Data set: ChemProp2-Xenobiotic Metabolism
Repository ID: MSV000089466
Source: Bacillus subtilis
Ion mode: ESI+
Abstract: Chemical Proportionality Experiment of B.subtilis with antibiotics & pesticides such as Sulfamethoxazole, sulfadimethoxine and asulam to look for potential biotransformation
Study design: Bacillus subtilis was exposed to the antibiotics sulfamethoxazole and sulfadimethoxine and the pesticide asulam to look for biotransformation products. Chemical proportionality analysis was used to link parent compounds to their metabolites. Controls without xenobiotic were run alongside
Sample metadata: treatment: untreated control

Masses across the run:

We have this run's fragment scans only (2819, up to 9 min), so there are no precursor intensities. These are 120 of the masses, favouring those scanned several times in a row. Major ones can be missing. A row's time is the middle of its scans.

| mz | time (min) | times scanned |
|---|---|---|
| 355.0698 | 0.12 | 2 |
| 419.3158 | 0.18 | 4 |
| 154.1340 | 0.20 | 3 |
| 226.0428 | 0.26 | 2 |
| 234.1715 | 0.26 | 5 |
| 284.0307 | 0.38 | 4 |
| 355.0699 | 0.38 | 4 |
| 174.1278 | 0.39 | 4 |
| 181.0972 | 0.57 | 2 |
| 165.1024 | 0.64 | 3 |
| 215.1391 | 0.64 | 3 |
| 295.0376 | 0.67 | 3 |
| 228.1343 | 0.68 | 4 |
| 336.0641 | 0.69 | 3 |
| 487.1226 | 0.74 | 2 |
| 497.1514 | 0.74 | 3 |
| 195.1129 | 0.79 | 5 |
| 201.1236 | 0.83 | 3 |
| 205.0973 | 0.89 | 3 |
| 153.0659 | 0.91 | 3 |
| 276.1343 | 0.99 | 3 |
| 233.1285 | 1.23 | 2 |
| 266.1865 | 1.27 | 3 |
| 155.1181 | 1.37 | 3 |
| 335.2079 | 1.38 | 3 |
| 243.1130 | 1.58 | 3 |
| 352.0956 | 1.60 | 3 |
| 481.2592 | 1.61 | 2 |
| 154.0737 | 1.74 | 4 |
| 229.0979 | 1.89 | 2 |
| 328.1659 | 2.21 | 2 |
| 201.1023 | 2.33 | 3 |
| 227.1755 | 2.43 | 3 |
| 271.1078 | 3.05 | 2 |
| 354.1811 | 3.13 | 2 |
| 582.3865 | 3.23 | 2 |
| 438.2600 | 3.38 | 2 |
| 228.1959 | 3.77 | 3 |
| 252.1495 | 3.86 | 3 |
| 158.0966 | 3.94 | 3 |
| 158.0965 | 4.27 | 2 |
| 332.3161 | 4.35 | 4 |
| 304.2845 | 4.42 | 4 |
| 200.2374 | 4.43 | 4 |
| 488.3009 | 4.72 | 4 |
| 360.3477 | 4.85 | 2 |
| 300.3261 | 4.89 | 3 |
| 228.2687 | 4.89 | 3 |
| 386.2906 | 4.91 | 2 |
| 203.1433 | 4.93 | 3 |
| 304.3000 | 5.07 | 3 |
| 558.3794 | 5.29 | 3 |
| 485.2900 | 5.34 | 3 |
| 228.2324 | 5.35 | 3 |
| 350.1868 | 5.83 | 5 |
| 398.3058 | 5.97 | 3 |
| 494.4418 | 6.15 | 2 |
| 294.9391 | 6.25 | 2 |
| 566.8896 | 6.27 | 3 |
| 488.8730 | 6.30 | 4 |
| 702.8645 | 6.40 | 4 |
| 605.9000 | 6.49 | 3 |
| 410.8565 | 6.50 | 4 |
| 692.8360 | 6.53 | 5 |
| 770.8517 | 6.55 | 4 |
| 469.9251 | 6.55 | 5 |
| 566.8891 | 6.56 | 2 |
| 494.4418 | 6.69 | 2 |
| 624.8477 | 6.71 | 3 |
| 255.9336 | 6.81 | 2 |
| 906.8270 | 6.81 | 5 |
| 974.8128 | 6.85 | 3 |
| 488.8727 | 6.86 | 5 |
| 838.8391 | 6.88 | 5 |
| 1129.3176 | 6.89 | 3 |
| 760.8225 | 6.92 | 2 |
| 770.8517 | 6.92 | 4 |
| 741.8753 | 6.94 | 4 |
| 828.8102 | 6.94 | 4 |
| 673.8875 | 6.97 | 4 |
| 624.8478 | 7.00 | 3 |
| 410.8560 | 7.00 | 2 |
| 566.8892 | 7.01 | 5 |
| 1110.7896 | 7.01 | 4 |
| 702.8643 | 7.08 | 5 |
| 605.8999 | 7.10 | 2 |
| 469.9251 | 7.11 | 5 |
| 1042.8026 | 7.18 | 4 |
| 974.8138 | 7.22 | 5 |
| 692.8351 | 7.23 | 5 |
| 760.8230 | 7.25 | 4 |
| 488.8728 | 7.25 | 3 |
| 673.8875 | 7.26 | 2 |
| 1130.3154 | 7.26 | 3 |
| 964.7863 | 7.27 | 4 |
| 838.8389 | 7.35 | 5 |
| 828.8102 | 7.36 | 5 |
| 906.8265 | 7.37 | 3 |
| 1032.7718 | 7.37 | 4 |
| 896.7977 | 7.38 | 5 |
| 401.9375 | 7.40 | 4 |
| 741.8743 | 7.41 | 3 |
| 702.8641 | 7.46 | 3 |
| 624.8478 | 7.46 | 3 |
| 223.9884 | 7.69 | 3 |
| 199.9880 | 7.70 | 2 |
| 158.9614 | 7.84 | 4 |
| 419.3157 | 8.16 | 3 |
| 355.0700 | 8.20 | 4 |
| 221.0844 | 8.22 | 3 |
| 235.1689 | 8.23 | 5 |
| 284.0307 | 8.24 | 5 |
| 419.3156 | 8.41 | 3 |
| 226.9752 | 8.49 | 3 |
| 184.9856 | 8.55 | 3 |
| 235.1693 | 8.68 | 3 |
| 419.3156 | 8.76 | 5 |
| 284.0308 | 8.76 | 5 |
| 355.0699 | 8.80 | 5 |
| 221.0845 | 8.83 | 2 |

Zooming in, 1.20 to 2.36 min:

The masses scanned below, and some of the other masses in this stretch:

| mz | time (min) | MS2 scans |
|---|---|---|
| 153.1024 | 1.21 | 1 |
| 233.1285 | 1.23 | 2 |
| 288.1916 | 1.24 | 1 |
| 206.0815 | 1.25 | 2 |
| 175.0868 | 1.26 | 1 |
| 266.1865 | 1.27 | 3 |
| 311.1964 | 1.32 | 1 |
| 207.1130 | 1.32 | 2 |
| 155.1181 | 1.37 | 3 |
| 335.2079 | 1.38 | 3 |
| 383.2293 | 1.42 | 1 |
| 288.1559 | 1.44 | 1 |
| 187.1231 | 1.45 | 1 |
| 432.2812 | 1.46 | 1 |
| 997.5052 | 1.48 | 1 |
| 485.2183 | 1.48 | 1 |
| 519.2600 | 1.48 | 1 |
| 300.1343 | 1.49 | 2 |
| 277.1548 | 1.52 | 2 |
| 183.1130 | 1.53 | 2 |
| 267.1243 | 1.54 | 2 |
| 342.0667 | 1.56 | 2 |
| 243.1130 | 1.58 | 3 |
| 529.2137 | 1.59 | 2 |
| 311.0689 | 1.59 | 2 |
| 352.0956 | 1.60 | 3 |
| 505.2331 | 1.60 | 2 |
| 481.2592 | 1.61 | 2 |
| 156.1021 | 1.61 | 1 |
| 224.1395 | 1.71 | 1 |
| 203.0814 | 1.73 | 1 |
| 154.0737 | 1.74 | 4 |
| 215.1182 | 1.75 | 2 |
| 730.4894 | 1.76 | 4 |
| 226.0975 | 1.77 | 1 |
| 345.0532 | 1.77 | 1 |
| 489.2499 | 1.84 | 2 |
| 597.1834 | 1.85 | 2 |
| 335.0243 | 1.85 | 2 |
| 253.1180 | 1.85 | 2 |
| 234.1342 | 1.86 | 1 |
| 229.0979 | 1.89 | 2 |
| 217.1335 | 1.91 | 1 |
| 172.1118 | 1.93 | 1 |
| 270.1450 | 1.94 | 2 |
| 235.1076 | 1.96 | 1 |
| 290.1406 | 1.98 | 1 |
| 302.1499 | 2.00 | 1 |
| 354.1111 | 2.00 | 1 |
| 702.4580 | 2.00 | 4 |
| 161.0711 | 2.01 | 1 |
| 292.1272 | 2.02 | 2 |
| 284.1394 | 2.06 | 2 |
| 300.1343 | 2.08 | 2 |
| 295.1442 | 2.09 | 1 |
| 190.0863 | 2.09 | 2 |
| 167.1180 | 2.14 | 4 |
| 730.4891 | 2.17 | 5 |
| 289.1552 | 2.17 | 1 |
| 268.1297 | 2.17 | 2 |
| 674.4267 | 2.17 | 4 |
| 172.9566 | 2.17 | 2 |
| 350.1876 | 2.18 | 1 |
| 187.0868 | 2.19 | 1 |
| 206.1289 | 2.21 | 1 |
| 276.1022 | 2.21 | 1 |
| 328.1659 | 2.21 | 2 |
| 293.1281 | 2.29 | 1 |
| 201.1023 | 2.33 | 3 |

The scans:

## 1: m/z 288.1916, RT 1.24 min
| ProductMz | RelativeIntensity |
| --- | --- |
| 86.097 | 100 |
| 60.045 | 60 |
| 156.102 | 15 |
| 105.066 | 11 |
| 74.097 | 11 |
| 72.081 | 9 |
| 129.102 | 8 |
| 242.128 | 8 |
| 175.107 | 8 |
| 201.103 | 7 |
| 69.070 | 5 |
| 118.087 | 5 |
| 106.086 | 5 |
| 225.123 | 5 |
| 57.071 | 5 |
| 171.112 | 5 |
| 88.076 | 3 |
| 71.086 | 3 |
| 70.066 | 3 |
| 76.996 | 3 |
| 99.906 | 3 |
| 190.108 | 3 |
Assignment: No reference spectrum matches. Formula: undetermined. By mass alone: 156.102 C8H14NO2+, 129.102 C6H13N2O+, 118.087 C5H12NO2+, 106.086 C4H12NO2+, 105.066 C3H9N2O2+, 86.097 C5H12N+, 74.097 C4H12N+, 72.081 C4H10N+, 69.070 C5H9+.

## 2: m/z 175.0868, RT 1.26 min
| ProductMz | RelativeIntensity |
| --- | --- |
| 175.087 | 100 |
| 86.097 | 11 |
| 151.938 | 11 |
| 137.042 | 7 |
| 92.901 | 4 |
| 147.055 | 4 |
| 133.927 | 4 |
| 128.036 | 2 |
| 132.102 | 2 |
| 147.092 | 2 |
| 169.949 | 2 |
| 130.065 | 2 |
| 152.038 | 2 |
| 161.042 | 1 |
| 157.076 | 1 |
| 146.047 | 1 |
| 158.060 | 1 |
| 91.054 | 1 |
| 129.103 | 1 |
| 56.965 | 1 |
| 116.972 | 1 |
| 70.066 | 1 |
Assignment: Composition C10H11N2O+; not identified further. May be an in-source fragment.

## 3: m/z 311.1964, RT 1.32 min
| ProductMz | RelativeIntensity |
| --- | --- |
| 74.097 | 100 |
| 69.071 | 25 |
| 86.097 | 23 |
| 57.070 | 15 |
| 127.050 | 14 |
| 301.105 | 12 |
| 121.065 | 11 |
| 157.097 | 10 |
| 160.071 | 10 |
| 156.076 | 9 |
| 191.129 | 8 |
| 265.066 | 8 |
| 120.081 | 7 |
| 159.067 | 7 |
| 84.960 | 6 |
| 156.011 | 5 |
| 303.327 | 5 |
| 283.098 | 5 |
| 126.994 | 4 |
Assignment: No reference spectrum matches. Formula: undetermined. By mass alone: 159.067 C8H7N4+, 157.097 C7H13N2O2+, 121.065 C8H9O+, 120.081 C8H10N+, 86.097 C5H12N+, 57.070 C4H9+.

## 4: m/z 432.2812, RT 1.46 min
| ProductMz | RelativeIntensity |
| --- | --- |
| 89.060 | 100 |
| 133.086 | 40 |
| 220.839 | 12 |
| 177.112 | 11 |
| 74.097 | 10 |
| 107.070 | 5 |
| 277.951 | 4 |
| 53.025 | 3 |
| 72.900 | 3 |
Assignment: [M+NH4]+ of C18H38O10, probably Nonaethylene glycol, OCCOCCOCCOCCOCCOCCOCCOCCOCCO. Class: Organooxygen compounds.
Fragment ions:
89.060 C4H9O2+ from *CCOCCO
107.070 C4H11O3+ from *OCCOCCO
133.086 C6H13O3+ from *CCOCCOCCO
177.112 C8H17O4+ from *CCOCCOCCOCCO
Structure candidates for C18H38O10 [M+NH4]+, most likely first:
Nonaethylene glycol, OCCOCCOCCOCCOCCOCCOCCOCCOCCO 84%
none of these 16%

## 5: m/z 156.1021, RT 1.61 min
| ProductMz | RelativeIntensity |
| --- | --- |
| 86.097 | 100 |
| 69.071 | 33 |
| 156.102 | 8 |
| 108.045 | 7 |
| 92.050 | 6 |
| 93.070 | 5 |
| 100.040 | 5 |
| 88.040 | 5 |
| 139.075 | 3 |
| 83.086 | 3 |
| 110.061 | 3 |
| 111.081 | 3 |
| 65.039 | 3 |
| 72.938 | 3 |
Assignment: C8H14NO2+; most likely C8H13NO2 as [M+H]+. No structure assigned.
Fragment ions:
69.071 C5H9+
86.097 C5H12N+
88.040 C3H6NO2+
92.050 C6H6N+
93.070 C7H9+
100.040 C4H6NO2+
108.045 C6H6NO+
156.102 C8H14NO2+ (precursor)
Structure candidates for C8H13NO2 [M+H]+, most likely first:
2-butan-2-yl-3-hydroxy-1,2-dihydropyrrol-5-one, CCC(C)C1NC(=O)C=C1O 8%
3-hydroxy-2-(2-methylpropyl)-1,2-dihydropyrrol-5-one, CC(C)CC1NC(=O)C=C1O 5%
none of these 87%

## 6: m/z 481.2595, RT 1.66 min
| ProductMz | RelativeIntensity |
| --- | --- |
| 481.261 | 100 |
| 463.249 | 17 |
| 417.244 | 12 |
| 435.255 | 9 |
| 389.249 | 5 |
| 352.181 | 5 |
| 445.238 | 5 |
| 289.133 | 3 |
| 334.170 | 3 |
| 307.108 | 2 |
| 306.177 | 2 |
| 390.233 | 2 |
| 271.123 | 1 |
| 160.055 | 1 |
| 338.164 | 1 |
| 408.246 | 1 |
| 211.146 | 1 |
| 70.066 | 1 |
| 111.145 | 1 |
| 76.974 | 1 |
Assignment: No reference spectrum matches. Formula: undetermined. Neutral losses: H2O to 463.249, CH2O2 to 435.255, CH2O2 + H2O to 417.244.

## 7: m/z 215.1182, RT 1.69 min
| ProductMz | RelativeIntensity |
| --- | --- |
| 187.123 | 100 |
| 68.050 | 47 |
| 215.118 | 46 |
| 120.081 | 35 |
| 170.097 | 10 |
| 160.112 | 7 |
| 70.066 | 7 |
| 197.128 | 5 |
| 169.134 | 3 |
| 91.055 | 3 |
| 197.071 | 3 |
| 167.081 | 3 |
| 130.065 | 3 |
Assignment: Best ion formula, uncertain: C13H15N2O+.
Fragment ions:
68.050 C4H6N+
70.066 C4H8N+
120.081 C8H10N+
160.112 C11H14N+
170.097 C12H12N+
187.123 C12H15N2+
215.118 C13H15N2O+ (precursor)

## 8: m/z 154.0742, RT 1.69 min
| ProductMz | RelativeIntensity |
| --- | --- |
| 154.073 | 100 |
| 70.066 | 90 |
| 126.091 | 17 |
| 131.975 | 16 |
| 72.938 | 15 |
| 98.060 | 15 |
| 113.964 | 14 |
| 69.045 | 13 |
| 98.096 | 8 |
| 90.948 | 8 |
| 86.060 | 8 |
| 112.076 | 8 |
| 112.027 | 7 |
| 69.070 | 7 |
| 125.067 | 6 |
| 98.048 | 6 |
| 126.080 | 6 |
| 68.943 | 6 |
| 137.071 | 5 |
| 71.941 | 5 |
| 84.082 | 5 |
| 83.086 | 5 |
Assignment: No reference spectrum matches. Formula: undetermined. By mass alone: 137.071 C7H9N2O+, 112.076 C6H10NO+, 98.060 C5H8NO+, 86.060 C4H8NO+, 69.045 C3H5N2+.

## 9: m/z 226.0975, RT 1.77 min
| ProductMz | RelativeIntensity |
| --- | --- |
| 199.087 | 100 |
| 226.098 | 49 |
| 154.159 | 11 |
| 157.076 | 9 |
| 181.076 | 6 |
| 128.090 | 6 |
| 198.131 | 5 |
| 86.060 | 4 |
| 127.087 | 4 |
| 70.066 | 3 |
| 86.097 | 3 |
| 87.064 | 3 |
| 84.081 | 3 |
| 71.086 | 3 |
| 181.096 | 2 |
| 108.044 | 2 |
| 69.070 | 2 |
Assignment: C13H12N3O+; most likely C13H11N3O as [M+H]+. No structure assigned.
Fragment ions:
157.076 C10H9N2+
181.076 C12H9N2+
199.087 C12H11N2O+
226.098 C13H12N3O+ (precursor)
Structure candidates for C13H11N3O [M+H]+, most likely first:
1-methyl-9H-pyrido[3,4-b]indole-3-carboxamide, Cc1nc(C(N)=O)cc2c1[nH]c1ccccc12 41%
none of these 59%

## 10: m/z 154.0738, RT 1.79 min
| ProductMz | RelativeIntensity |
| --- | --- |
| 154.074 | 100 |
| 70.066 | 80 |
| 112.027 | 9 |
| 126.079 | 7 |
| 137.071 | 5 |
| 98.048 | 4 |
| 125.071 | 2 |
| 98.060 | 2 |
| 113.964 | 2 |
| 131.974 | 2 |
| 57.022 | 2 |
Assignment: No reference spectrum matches. Formula: undetermined. Neutral losses: C3H6 to 112.027. By mass alone: 137.071 C7H9N2O+.

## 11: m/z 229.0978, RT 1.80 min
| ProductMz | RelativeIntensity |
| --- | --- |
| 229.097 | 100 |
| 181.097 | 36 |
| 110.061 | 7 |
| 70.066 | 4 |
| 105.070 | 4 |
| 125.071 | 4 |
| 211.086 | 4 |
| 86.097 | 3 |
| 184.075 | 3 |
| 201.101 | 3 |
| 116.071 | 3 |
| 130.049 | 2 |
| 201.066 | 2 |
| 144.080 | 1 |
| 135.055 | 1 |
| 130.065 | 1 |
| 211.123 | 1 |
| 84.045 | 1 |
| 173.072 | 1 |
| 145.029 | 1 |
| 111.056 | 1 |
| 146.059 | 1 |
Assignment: Best ion formula, uncertain: C13H13N2O2+.

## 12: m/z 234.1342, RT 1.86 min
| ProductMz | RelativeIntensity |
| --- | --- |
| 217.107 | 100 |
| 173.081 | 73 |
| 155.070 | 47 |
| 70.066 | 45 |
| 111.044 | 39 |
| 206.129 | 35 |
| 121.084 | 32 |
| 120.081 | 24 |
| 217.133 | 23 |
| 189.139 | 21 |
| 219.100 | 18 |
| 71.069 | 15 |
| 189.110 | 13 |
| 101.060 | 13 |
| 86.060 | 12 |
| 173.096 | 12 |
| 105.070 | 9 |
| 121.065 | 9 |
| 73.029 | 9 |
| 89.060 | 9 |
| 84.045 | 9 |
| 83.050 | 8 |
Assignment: Best ion formula, uncertain: C10H20NO5+.
Fragment ions:
70.066 C4H8N+
73.029 C3H5O2+
83.050 C5H7O+
84.045 C4H6NO+
86.060 C4H8NO+
89.060 C4H9O2+
101.060 C5H9O2+
105.070 C8H9+
111.044 C6H7O2+
120.081 C8H10N+
121.065 C8H9O+
155.070 C8H11O3+
173.081 C8H13O4+
217.107 C10H17O5+

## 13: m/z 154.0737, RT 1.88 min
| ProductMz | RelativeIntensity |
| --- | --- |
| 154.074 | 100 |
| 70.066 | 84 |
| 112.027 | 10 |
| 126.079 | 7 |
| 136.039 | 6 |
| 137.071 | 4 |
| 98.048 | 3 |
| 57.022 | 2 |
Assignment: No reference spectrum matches. Formula: undetermined. Neutral losses: C3H6 to 112.027. By mass alone: 137.071 C7H9N2O+.

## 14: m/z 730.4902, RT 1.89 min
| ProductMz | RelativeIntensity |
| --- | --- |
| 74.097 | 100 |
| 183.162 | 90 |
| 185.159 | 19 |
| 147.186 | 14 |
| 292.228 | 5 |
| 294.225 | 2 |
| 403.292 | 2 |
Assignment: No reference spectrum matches. Ranked ion formulas (unconfirmed): C42H68NO9+, score 0.33. By mass alone: 74.097 C4H12N+.

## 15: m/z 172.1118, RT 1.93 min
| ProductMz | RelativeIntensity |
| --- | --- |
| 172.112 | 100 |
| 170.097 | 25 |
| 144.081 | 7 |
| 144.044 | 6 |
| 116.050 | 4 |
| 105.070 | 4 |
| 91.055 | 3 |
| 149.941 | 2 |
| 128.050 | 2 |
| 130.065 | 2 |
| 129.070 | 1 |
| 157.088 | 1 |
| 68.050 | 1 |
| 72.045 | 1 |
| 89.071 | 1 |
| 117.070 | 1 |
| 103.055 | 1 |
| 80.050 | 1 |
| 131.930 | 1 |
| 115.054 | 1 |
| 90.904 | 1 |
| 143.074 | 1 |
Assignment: Composition C12H14N+; not identified further.

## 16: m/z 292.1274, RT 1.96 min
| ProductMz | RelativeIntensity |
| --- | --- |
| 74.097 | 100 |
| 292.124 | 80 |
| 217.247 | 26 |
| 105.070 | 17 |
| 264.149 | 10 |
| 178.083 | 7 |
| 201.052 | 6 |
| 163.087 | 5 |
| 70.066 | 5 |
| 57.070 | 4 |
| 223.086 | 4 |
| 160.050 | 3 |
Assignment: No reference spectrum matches. Formula: undetermined. By mass alone: 163.087 C9H11N2O+, 105.070 C8H9+.

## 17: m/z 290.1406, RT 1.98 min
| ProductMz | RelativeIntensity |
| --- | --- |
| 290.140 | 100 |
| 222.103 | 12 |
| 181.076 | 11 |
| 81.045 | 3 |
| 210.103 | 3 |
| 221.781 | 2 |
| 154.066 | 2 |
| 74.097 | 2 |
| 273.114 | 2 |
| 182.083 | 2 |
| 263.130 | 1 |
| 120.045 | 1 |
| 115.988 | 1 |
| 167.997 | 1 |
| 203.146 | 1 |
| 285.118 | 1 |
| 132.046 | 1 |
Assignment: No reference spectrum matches. Ranked ion formulas (unconfirmed): C17H16N5+, score 0.14. Neutral losses: NH3 to 273.114, HCN to 263.130. By mass alone: 154.066 C11H8N+, 81.045 C4H5N2+, 74.097 C4H12N+.

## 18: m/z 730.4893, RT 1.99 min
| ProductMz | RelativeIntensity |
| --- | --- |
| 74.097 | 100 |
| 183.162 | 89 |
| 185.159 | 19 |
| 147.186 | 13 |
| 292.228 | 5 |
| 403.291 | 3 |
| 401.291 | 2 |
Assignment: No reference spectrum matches. Ranked ion formulas (unconfirmed): C42H68NO9+, score 0.57. If right, neutral C42H67NO9, [M+H]+. Under C42H68NO9+: assigned product ions: 292.228 C18H30NO2+, 74.097 C4H12N+.

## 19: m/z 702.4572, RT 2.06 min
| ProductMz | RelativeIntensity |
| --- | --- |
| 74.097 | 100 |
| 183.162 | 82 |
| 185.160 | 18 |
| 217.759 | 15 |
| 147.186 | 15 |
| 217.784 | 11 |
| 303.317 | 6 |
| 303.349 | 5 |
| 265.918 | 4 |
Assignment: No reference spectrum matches. Ranked ion formulas (unconfirmed): C40H64NO9+, score 0.38. By mass alone: 74.097 C4H12N+.

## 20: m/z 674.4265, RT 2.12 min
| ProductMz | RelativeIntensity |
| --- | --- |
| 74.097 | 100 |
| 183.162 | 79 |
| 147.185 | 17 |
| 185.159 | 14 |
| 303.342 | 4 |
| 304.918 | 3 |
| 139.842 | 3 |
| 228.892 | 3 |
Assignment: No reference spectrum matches. Ranked ion formulas (unconfirmed): C38H60NO9+, score 0.42. By mass alone: 74.097 C4H12N+.

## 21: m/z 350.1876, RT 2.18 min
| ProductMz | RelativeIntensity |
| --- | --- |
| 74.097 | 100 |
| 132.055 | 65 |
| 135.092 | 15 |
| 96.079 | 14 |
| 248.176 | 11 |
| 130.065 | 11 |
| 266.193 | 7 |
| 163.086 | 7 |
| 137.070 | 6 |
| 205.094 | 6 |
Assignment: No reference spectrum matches. Formula: undetermined. By mass alone: 163.086 C9H11N2O+, 135.092 C8H11N2+, 130.065 C9H8N+.

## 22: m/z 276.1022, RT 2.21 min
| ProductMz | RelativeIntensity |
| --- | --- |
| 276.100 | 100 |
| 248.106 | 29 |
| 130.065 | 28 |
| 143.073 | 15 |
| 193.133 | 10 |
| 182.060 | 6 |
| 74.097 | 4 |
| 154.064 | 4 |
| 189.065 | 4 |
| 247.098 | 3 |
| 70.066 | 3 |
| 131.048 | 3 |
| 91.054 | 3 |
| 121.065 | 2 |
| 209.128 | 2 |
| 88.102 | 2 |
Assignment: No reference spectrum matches. Formula: undetermined. By mass alone: 130.065 C9H8N+, 121.065 C8H9O+, 91.054 C7H7+, 74.097 C4H12N+, 70.066 C4H8N+.

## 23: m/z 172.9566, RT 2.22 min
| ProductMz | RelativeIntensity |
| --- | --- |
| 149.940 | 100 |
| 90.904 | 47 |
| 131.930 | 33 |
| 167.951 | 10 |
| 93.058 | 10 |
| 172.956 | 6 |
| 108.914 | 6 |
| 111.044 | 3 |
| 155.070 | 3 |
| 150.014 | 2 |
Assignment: Likely inorganic or metal-containing ion.

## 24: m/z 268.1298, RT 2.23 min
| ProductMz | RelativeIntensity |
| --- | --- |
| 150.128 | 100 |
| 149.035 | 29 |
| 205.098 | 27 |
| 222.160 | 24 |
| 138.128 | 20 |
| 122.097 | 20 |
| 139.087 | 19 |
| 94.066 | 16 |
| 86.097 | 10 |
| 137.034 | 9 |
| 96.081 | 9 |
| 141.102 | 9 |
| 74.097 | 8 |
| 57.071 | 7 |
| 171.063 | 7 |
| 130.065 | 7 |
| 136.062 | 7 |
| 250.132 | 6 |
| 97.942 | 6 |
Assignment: C12H18N3O4+; most likely C12H17N3O4 as [M+H]+. No structure assigned. Class: Carboxylic acids and derivatives. This scan alone may not settle the call.
Fragment ions:
57.071 C4H9+
74.097 C4H12N+
86.097 C5H12N+
94.066 C6H8N+
96.081 C6H10N+
122.097 C8H12N+
130.065 C9H8N+
137.034 C6H5N2O2+
138.128 C9H16N+
139.087 C7H11N2O+
141.102 C7H13N2O+
149.035 C7H5N2O2+
150.128 C10H16N+
205.098 C11H13N2O2+

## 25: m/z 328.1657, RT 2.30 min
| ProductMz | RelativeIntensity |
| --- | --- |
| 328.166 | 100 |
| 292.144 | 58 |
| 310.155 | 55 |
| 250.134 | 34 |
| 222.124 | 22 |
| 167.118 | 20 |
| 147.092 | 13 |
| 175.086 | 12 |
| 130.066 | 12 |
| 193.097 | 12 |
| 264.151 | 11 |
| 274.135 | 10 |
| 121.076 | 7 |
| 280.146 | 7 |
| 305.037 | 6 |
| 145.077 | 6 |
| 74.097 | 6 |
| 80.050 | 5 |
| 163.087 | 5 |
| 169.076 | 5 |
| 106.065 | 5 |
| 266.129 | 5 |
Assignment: C18H22N3O3+; most likely C18H21N3O3 as [M+H]+. No structure assigned.
Fragment ions:
74.097 C4H12N+
80.050 C5H6N+
106.065 C7H8N+
121.076 C7H9N2+
130.066 C9H8N+
145.077 C9H9N2+
147.092 C9H11N2+
163.087 C9H11N2O+
167.118 C9H15N2O+
169.076 C11H9N2+
175.086 C10H11N2O+
193.097 C10H13N2O2+
222.124 C11H16N3O2+
250.134 C16H16N3+
264.151 C17H18N3+
266.129 C16H16N3O+
274.135 C18H16N3+
280.146 C17H18N3O+
292.144 C18H18N3O+
310.155 C18H20N3O2+
328.166 C18H22N3O3+ (precursor)

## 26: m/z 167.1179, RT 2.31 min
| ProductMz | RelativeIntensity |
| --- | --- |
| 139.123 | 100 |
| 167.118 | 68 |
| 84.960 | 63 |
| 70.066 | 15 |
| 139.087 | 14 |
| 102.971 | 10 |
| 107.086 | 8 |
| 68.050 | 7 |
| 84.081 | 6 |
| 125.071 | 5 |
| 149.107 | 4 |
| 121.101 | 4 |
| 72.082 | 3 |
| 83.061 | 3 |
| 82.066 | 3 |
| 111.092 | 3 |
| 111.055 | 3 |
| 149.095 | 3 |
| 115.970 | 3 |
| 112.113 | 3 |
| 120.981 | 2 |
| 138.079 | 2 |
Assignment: Best ion formula, uncertain: C9H15N2O+.
Fragment ions:
68.050 C4H6N+
70.066 C4H8N+
84.081 C5H10N+
107.086 C8H11+
125.071 C6H9N2O+
139.087 C7H11N2O+
139.123 C8H15N2+
167.118 C9H15N2O+ (precursor)

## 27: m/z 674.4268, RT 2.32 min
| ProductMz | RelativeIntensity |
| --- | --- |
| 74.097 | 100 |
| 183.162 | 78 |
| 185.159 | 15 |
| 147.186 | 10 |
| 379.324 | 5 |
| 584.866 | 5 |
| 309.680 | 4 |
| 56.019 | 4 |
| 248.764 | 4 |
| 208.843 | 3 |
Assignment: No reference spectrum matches. Ranked ion formulas (unconfirmed): C38H60NO9+, score 0.31. By mass alone: 74.097 C4H12N+.

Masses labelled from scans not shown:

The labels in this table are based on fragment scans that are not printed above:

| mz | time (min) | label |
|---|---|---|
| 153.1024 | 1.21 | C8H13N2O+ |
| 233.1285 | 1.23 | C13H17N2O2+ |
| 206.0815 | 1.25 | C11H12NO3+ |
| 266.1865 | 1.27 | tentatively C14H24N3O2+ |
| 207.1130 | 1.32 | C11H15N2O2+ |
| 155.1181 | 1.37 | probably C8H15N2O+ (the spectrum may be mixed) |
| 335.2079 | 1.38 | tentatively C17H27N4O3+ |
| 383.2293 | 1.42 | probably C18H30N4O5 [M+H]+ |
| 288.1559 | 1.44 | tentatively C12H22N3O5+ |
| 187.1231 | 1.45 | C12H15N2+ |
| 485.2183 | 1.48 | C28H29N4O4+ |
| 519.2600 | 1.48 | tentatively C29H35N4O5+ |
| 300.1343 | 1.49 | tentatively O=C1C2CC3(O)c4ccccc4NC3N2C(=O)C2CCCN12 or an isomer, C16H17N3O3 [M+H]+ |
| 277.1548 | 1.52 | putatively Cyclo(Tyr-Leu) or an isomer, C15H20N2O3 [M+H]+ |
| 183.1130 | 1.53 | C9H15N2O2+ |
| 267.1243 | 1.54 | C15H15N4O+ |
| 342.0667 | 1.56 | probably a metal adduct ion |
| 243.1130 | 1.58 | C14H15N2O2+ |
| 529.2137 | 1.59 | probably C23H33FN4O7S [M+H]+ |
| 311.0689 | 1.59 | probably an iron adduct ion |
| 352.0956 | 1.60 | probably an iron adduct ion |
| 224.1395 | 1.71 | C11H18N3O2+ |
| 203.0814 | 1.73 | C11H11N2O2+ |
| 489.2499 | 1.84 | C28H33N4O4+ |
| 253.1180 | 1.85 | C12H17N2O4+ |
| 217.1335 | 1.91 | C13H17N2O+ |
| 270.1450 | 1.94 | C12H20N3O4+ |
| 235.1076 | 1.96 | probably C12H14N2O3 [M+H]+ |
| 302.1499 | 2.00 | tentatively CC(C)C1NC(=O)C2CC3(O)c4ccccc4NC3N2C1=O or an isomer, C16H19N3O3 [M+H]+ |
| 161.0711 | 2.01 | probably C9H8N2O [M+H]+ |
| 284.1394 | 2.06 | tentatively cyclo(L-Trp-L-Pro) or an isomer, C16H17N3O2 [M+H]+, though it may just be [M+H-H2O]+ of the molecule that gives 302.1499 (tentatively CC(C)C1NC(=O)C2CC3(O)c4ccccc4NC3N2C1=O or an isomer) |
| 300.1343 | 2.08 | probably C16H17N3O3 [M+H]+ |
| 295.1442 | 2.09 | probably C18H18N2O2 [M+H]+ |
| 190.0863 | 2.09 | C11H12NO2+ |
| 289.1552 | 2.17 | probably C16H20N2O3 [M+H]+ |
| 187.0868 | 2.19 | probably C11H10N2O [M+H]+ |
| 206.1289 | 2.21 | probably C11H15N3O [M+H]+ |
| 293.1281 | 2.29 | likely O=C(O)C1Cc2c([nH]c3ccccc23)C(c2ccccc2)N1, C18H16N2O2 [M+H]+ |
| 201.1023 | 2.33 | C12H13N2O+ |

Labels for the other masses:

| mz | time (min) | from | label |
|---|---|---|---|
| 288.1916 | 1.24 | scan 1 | unknown |
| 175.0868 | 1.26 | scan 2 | probably C10H11N2O+ |
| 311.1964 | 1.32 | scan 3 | unknown |
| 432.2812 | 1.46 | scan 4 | likely Nonaethylene glycol, C18H38O10 [M+NH4]+, usually a lab contaminant |
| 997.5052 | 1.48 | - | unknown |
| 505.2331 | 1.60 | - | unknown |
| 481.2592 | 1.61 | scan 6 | unknown |
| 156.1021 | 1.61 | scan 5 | probably C8H13NO2 [M+H]+ |
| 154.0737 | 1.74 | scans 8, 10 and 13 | unknown |
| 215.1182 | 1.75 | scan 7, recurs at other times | tentatively C13H15N2O+ (perhaps background, or a peak's tail) |
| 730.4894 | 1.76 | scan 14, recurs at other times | unknown (perhaps background, or a peak's tail) |
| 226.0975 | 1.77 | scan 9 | probably C13H11N3O [M+H]+ |
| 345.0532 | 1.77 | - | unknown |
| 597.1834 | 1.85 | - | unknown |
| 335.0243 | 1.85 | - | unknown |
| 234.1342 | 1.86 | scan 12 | tentatively C10H20NO5+ |
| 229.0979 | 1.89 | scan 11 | tentatively C13H13N2O2+ |
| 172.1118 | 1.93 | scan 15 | probably C12H14N+ |
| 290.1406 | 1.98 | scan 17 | unknown |
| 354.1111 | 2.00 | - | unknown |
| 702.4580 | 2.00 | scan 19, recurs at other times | unknown (perhaps background, or a peak's tail) |
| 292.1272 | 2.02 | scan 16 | unknown |
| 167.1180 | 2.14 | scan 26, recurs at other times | tentatively C9H15N2O+ (perhaps background, or a peak's tail) |
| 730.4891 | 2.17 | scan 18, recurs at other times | unknown (perhaps background, or a peak's tail) |
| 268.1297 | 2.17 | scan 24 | probably C12H17N3O4 [M+H]+ |
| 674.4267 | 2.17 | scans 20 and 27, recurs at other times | unknown (perhaps background, or a peak's tail) |
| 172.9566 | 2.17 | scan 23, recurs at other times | probably an inorganic or metal-containing ion (perhaps background, or a peak's tail) |
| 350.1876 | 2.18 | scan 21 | unknown |
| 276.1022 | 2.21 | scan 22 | unknown |
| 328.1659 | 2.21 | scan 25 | probably C18H21N3O3 [M+H]+ |